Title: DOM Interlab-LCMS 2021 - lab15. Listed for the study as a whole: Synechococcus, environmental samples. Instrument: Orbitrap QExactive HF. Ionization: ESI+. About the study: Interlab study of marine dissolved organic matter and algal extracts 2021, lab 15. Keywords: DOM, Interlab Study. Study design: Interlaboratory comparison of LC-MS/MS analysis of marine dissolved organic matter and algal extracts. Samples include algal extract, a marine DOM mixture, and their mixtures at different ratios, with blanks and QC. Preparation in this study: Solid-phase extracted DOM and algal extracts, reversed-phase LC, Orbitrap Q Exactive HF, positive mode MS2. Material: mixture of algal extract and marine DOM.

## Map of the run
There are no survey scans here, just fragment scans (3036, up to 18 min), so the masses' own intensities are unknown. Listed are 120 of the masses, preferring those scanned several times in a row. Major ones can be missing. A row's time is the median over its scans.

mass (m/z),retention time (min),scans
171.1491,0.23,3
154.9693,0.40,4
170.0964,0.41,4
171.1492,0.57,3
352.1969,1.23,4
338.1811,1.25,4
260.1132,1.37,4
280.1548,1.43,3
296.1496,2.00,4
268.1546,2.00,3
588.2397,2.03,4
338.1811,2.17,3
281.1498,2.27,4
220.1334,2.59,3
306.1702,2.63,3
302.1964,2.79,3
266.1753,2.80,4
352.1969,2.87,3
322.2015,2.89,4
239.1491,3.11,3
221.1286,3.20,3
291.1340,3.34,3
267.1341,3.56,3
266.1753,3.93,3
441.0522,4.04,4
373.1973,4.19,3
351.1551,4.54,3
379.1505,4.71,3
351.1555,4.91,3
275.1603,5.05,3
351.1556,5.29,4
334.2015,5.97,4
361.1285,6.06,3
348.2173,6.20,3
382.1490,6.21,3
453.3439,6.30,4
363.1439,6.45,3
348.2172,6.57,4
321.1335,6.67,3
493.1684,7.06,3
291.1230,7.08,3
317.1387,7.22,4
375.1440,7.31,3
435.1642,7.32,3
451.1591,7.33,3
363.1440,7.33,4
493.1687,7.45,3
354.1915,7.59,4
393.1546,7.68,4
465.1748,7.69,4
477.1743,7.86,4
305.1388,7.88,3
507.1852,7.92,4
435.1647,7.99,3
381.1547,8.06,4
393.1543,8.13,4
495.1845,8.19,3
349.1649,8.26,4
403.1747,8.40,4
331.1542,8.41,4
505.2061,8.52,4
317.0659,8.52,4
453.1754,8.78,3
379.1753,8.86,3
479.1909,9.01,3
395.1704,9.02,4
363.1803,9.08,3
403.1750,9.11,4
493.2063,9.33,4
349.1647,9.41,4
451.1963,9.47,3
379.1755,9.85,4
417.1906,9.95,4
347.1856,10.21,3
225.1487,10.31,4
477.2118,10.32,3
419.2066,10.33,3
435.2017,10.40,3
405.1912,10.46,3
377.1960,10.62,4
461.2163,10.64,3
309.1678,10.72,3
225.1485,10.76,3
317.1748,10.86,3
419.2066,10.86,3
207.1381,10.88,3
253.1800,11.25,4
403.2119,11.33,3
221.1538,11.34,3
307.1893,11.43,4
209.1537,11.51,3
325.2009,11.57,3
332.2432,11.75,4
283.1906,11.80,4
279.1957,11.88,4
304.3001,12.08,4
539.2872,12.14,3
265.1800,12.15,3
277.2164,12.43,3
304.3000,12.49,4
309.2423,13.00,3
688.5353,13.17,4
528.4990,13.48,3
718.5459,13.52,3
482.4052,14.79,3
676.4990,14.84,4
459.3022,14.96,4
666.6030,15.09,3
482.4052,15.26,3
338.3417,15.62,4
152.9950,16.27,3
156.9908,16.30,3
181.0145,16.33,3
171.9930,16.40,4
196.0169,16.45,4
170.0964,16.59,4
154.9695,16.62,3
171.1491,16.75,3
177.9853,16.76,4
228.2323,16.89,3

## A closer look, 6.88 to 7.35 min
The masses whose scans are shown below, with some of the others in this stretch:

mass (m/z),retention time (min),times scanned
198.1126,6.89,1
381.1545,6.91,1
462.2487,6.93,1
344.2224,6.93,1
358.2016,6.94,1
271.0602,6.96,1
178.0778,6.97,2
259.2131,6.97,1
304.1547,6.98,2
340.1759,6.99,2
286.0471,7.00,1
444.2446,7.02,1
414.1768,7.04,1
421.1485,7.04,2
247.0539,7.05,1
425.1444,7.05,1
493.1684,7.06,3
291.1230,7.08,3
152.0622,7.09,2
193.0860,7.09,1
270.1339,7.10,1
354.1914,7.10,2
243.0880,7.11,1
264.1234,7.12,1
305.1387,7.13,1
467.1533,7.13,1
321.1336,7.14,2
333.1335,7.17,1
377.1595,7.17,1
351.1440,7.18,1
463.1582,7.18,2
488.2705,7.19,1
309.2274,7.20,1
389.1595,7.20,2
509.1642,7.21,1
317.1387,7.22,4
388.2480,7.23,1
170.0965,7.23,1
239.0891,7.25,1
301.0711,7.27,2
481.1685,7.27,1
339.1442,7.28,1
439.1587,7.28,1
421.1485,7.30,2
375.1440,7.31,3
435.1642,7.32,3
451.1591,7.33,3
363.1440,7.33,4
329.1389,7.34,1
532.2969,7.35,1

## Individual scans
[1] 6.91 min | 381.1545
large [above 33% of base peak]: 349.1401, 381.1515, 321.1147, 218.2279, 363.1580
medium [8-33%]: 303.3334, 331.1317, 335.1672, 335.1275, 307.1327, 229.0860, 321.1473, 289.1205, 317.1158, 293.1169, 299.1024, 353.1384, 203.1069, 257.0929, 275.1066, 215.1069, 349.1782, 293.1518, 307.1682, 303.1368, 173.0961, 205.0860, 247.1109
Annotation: Ion formula probably C19H25O8+. Another ion of the same compound would help confirm this.

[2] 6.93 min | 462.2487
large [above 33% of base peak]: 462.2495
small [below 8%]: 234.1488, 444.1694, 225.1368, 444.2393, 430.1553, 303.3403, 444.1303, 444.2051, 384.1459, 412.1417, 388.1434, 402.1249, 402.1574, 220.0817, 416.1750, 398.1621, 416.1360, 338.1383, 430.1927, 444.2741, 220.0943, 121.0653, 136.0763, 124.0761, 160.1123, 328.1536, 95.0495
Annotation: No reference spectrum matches. No formula scored well. Neutral losses: H2O to 444.2393. By mass alone: 160.1123 C11H14N+, 136.0763 C8H10NO+, 124.0761 C7H10NO+, 121.0653 C8H9O+, 95.0495 C6H7O+.

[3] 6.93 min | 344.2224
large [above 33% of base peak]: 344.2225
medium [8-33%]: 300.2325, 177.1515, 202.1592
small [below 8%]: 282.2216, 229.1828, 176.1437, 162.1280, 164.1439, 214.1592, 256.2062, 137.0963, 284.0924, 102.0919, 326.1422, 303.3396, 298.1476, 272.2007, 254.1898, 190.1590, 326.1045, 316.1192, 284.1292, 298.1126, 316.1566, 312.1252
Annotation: Ion C21H30NO3+, likely [M+H]+ of C21H29NO3; structure open.
Annotated peaks: 344.2225 precursor; 300.2325 C20H30NO+; 282.2216 C20H28N+; 202.1592 C14H20N+; 177.1515 C12H19N+•; 176.1437 C12H18N+; 162.1280 C11H16N+

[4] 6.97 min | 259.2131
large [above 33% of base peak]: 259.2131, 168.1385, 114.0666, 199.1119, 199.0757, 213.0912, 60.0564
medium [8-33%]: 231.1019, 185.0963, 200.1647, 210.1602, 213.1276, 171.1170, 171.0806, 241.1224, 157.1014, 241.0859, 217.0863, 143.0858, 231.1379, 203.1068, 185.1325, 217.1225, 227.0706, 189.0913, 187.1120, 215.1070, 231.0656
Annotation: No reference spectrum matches. No formula scored well. By mass alone: 168.1385 C10H18NO+, 114.0666 C4H8N3O+.

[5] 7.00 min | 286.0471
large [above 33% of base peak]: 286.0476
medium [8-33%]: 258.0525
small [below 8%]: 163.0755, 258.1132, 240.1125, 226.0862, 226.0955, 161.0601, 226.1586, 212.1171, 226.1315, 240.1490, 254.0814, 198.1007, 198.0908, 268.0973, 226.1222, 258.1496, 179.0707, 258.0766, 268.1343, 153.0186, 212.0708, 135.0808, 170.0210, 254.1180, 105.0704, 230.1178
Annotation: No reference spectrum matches. No formula scored well. Neutral losses: CO to 258.0525. By mass alone: 135.0808 C9H11O+, 105.0704 C8H9+.

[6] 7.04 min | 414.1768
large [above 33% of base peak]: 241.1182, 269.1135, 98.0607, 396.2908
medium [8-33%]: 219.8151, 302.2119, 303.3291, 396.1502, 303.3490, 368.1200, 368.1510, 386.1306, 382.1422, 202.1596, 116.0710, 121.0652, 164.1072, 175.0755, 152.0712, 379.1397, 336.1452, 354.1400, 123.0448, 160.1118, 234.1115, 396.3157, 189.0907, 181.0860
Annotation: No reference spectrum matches. No formula scored well. Neutral losses: H2O + NH3 to 379.1397. By mass alone: 164.1072 C10H14NO+, 152.0712 C8H10NO2+, 123.0448 C7H7O2+, 121.0652 C8H9O+, 116.0710 C5H10NO2+, 98.0607 C5H8NO+.

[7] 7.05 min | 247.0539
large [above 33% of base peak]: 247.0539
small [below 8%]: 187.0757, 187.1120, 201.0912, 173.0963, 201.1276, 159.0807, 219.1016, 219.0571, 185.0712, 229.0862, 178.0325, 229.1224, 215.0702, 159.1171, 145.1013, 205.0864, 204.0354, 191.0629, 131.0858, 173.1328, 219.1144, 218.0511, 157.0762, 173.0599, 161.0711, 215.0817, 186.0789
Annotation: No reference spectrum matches. No formula scored well. By mass alone: 157.0762 C10H9N2+, 131.0858 C10H11+.

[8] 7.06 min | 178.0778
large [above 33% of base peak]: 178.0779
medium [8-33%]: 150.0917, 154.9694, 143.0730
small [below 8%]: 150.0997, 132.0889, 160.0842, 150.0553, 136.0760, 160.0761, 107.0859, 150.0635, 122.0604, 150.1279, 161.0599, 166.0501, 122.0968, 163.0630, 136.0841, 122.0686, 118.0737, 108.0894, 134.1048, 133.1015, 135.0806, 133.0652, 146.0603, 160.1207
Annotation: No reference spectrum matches. No formula scored well.

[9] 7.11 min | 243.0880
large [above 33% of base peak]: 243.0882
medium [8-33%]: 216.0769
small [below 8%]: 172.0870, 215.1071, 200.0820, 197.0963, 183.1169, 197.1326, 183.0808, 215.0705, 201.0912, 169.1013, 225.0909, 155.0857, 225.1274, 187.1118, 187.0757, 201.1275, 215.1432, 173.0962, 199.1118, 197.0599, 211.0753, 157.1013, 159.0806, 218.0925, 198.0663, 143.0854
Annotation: [M+H]+ of C12H10N4O2; best candidate, uncertain: lumichrome, Cc1cc2nc3[nH]c(=O)[nH]c(=O)c3nc2cc1C.
Annotated peaks: 243.0882 precursor; 216.0769 C11H10N3O2+; 200.0820 C11H10N3O+; 198.0663 C11H8N3O+; 172.0870 C10H10N3+
Chance of each structure for C12H10N4O2 [M+H]+: 66% lumichrome, Cc1cc2nc3[nH]c(=O)[nH]c(=O)c3nc2cc1C; 7% 8,9-dimethyl-1H-pyrimido[5,4-c]cinnoline-2,4-dione, Cc1cc2nnc3c(=O)[nH]c(=O)[nH]c3c2cc1C; 27% something else

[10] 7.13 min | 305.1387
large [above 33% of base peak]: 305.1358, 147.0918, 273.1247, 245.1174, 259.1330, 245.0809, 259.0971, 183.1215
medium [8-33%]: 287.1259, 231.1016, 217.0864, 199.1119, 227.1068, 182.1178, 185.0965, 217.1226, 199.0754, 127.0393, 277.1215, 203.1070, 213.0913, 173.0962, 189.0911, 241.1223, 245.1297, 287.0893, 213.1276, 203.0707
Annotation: The ion is C17H21O5+.
Annotated peaks: 305.1358 precursor; 259.1330 C16H19O3+; 259.0971 C15H15O4+; 245.1174 C15H17O3+; 245.0809 C14H13O4+; 241.1223 C16H17O2+; 231.1016 C14H15O3+; 227.1068 C15H15O2+; 217.1226 C14H17O2+; 217.0864 C13H13O3+; 213.1276 C15H17O+; 213.0913 C14H13O2+; 203.1070 C13H15O2+; 203.0707 C12H11O3+; 199.1119 C14H15O+; 199.0754 C13H11O2+; 189.0911 C12H13O2+; 185.0965 C13H13O+; 173.0962 C12H13O+; 127.0393 C6H7O3+

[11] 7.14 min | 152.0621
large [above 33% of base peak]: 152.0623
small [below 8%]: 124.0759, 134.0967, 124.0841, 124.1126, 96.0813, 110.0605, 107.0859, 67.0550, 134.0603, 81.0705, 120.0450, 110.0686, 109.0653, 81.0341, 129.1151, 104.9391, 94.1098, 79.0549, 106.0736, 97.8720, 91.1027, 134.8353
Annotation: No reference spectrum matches. No formula scored well.

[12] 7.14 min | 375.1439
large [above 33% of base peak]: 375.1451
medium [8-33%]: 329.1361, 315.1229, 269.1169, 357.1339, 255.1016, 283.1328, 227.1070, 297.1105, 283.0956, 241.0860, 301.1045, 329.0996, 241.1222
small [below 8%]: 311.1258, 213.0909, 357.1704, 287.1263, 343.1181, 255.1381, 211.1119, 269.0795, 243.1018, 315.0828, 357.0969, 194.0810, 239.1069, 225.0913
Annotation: Ion C20H23O7+, likely [M+H]+ of C20H22O7; structure open.
Annotated peaks: 375.1451 precursor; 357.1339 C20H21O6+; 343.1181 C19H19O6+; 315.1229 C18H19O5+; 283.1328 C18H19O3+; 269.1169 C17H17O3+; 255.1381 C17H19O2+; 255.1016 C16H15O3+; 243.1018 C15H15O3+; 241.1222 C16H17O2+; 241.0860 C15H13O3+; 239.1069 C16H15O2+; 227.1070 C15H15O2+; 225.0913 C15H13O2+; 213.0909 C14H13O2+; 211.1119 C15H15O+

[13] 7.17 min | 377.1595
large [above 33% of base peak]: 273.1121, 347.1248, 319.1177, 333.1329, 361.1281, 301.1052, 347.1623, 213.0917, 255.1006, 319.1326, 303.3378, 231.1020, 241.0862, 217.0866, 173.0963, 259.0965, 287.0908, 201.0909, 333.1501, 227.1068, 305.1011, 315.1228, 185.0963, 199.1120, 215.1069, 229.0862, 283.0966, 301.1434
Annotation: Ion C20H25O7+, likely [M+H]+ of C20H24O7; structure open.
Annotated peaks: 361.1281 C19H21O7+; 333.1329 C18H21O6+; 319.1177 C17H19O6+; 315.1228 C18H19O5+; 301.1434 C18H21O4+; 283.0966 C17H15O4+; 273.1121 C16H17O4+; 259.0965 C15H15O4+; 241.0862 C15H13O3+; 231.1020 C14H15O3+; 229.0862 C14H13O3+; 227.1068 C15H15O2+; 217.0866 C13H13O3+; 215.1069 C14H15O2+; 213.0917 C14H13O2+; 201.0909 C13H13O2+; 199.1120 C14H15O+; 185.0963 C13H13O+; 173.0963 C12H13O+
Chance of each structure for C20H24O7 [M+H]+: 13% C=C1C(=O)OC2C=C(CO)CCC=C(C=O)C(O)C(OC(=O)C(C)=CC)C12; 5% 1,2-Anhydridoniveusin, C=C1C(=O)OC2C=C(CO)C3(O)C=CC(C)(CC(OC(=O)C(C)=CC)C12)O3; 5% C=C(C)C(=O)OC1C(OC)C(C=O)=CCCC(CO)=CC2OC(=O)C(=C)C21; 4% C=C1C(=O)OC2C1C(OC(=O)C(C)=CC)C(C(=C)C=O)C(C)(C1CO1)C2O; 3% Tifruticin, desoxy-3-dehydro-15-hydroxy, C=C1C(=O)OC2C=C(CO)C(=O)C=CC(C)(O)CC(OC(=O)C(C)=CC)C12; 70% something else

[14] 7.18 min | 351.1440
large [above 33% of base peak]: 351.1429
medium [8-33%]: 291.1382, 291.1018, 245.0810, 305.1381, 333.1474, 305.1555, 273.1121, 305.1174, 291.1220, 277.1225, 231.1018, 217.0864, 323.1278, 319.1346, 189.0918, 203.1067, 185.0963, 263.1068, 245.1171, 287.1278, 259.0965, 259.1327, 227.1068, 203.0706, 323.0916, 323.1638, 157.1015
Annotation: Ion formula probably C18H23O7+.
Annotated peaks: 351.1429 precursor; 305.1381 C17H21O5+; 287.1278 C17H19O4+; 273.1121 C16H17O4+; 259.1327 C16H19O3+; 259.0965 C15H15O4+; 245.1171 C15H17O3+; 245.0810 C14H13O4+; 231.1018 C14H15O3+; 227.1068 C15H15O2+; 217.0864 C13H13O3+; 203.1067 C13H15O2+; 203.0706 C12H11O3+; 189.0918 C12H13O2+; 185.0963 C13H13O+; 157.1015 C12H13+

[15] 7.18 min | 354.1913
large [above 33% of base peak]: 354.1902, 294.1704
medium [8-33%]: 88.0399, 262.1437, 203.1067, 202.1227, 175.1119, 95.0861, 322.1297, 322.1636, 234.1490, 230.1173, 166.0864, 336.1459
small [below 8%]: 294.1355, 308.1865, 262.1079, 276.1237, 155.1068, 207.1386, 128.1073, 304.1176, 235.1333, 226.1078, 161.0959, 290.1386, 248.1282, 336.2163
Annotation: Ion C18H28NO6+, likely [M+H]+ of C18H27NO6; structure open. Class: Carboxylic acids and derivatives.
Annotated peaks: 354.1902 precursor; 308.1865 C17H26NO4+; 294.1704 C16H24NO4+; 290.1386 C16H20NO4+; 276.1237 C15H18NO4+; 262.1437 C15H20NO3+; 248.1282 C14H18NO3+; 235.1333 C14H19O3+; 234.1490 C14H20NO2+; 226.1078 C11H16NO4+; 207.1386 C13H19O2+; 203.1067 C13H15O2+; 202.1227 C13H16NO+; 175.1119 C12H15O+; 166.0864 C9H12NO2+; 161.0959 C11H13O+; 155.1068 C9H15O2+; 128.1073 C7H14NO+; 95.0861 C7H11+; 88.0399 C3H6NO2+
Chance of each structure for C18H27NO6 [M+H]+: 12% COC(=O)CC1C(C(C)=CC=CC(C)C(=O)OC)CNC1C(=O)OC (in silico); 88% something else

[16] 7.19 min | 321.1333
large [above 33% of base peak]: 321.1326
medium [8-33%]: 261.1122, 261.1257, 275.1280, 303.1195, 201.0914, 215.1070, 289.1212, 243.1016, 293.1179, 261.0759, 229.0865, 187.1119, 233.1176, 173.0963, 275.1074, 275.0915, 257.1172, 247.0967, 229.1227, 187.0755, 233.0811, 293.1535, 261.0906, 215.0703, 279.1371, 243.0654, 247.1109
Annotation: Ion C17H21O6+, likely [M+H]+ of C17H20O6; structure open.
Annotated peaks: 321.1326 precursor; 275.1280 C16H19O4+; 275.0915 C15H15O5+; 261.1122 C15H17O4+; 261.0759 C14H13O5+; 257.1172 C16H17O3+; 247.0967 C14H15O4+; 243.1016 C15H15O3+; 243.0654 C14H11O4+; 233.1176 C14H17O3+; 233.0811 C13H13O4+; 229.1227 C15H17O2+; 229.0865 C14H13O3+; 215.1070 C14H15O2+; 215.0703 C13H11O3+; 201.0914 C13H13O2+; 187.1119 C13H15O+; 187.0755 C12H11O2+; 173.0963 C12H13O+

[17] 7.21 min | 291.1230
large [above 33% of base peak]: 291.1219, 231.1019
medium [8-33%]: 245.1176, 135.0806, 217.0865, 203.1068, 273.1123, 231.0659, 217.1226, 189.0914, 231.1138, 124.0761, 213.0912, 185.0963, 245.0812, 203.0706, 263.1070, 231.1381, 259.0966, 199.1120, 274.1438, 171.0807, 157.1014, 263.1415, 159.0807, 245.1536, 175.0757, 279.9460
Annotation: The ion is C16H19O5+.
Annotated peaks: 291.1219 precursor; 273.1123 C16H17O4+; 259.0966 C15H15O4+; 245.1176 C15H17O3+; 245.0812 C14H13O4+; 231.1019 C14H15O3+; 231.0659 C13H11O4+; 217.1226 C14H17O2+; 217.0865 C13H13O3+; 213.0912 C14H13O2+; 203.1068 C13H15O2+; 203.0706 C12H11O3+; 199.1120 C14H15O+; 189.0914 C12H13O2+; 185.0963 C13H13O+; 175.0757 C11H11O2+; 171.0807 C12H11O+; 159.0807 C11H11O+; 157.1014 C12H13+; 135.0806 C9H11O+

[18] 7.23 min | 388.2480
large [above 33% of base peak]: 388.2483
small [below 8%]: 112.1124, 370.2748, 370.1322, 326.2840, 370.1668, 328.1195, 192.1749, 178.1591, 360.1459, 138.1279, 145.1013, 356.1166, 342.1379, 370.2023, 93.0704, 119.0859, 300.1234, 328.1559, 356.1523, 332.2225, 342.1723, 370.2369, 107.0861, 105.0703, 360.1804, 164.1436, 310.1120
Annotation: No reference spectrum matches. No formula scored well. By mass alone: 164.1436 C11H18N+, 145.1013 C11H13+, 138.1279 C9H16N+, 119.0859 C9H11+, 112.1124 C7H14N+, 107.0861 C8H11+, 105.0703 C8H9+, 93.0704 C7H9+.

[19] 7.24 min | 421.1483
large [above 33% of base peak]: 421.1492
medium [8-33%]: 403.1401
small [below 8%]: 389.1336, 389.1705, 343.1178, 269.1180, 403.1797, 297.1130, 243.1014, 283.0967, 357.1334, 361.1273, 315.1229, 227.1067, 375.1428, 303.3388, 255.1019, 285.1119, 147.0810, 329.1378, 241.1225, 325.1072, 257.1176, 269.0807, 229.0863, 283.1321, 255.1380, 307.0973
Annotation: Ion formula probably C21H25O9+. This scan alone may not settle the call.
Annotated peaks: 421.1492 precursor; 403.1401 C21H23O8+; 357.1334 C20H21O6+; 343.1178 C19H19O6+; 325.1072 C19H17O5+; 315.1229 C18H19O5+; 307.0973 C19H15O4+; 297.1130 C18H17O4+; 285.1119 C17H17O4+; 283.0967 C17H15O4+; 269.1180 C17H17O3+; 269.0807 C16H13O4+; 257.1176 C16H17O3+; 255.1380 C17H19O2+; 255.1019 C16H15O3+; 243.1014 C15H15O3+; 241.1225 C16H17O2+; 229.0863 C14H13O3+; 227.1067 C15H15O2+; 147.0810 C10H11O+

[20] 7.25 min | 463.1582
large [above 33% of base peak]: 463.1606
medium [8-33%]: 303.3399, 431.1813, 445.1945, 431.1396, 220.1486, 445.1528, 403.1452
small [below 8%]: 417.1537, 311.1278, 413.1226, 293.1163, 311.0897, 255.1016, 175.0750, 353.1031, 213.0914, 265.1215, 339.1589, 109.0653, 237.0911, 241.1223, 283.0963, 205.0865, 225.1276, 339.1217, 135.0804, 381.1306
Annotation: Ion formula probably C21H28NaO10+.
Annotated peaks: 463.1606 precursor; 417.1537 C20H26NaO8+; 353.1031 C20H17O6+; 339.1217 C18H20NaO5+; 311.1278 C19H19O4+; 311.0897 C16H16NaO5+; 293.1163 C17H18NaO3+; 265.1215 C16H18NaO2+; 255.1016 C16H15O3+; 241.1223 C16H17O2+; 237.0911 C16H13O2+; 225.1276 C16H17O+; 213.0914 C14H13O2+; 205.0865 C12H13O3+; 175.0750 C11H11O2+; 135.0804 C9H11O+; 109.0653 C7H9O+

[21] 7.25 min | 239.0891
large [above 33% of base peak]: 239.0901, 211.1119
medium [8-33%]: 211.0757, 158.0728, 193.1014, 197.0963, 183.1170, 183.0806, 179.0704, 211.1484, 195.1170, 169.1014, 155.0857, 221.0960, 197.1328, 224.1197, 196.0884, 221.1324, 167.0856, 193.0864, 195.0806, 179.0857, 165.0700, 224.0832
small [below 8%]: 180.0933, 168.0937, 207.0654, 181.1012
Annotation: Ion formula probably C10H16NaO5+. The call may need more than this one scan.

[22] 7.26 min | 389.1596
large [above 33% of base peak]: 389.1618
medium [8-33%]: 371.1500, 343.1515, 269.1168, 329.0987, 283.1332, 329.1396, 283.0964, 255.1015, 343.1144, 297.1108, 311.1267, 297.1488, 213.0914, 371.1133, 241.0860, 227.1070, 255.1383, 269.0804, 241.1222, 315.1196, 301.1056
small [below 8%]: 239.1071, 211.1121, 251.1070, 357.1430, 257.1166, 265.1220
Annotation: The ion is C21H25O7+.
Annotated peaks: 389.1618 precursor; 371.1500 C21H23O6+; 329.1396 C19H21O5+; 297.1488 C19H21O3+; 283.1332 C18H19O3+; 283.0964 C17H15O4+; 265.1220 C18H17O2+; 255.1383 C17H19O2+; 255.1015 C16H15O3+; 251.1070 C17H15O2+; 241.1222 C16H17O2+; 241.0860 C15H13O3+; 239.1071 C16H15O2+; 227.1070 C15H15O2+; 213.0914 C14H13O2+; 211.1121 C15H15O+

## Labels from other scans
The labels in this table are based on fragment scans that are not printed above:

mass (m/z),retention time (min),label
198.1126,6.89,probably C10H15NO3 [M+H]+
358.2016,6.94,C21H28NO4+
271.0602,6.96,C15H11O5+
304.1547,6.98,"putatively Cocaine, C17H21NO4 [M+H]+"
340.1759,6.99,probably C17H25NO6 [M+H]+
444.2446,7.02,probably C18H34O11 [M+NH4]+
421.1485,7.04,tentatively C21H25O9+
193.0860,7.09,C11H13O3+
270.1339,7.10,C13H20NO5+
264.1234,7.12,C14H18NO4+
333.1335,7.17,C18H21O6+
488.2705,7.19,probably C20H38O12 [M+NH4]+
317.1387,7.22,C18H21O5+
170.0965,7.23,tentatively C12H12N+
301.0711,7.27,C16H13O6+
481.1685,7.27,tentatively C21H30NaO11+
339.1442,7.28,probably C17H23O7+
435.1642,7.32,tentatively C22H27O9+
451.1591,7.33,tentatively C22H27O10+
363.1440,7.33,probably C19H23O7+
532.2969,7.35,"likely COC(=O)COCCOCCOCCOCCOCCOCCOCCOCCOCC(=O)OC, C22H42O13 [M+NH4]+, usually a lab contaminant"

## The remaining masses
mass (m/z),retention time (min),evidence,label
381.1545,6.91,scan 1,tentatively C19H25O8+
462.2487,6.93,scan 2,no label
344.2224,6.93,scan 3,probably C21H29NO3 [M+H]+
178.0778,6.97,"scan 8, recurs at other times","no label (perhaps background, or a peak's tail)"
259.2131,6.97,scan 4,no label
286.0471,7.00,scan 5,no label
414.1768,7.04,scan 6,no label
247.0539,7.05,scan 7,no label
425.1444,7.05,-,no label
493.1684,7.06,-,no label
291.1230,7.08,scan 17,C16H19O5+
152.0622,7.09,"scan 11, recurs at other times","no label (perhaps background, or a peak's tail)"
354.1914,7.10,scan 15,probably C18H27NO6 [M+H]+
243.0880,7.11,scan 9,"tentatively lumichrome, C12H10N4O2 [M+H]+"
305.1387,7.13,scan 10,C17H21O5+
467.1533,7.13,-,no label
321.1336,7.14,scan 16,probably C17H20O6 [M+H]+
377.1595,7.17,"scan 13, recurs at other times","probably C20H24O7 [M+H]+ (perhaps background, or a peak's tail)"
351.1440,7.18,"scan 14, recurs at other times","tentatively C18H23O7+ (perhaps background, or a peak's tail)"
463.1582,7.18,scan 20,tentatively C21H28NaO10+
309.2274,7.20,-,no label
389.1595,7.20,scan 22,C21H25O7+
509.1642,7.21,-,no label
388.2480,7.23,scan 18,no label
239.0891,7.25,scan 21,tentatively C10H16NaO5+
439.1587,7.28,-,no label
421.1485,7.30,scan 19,tentatively C21H25O9+
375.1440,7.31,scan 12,probably C20H22O7 [M+H]+
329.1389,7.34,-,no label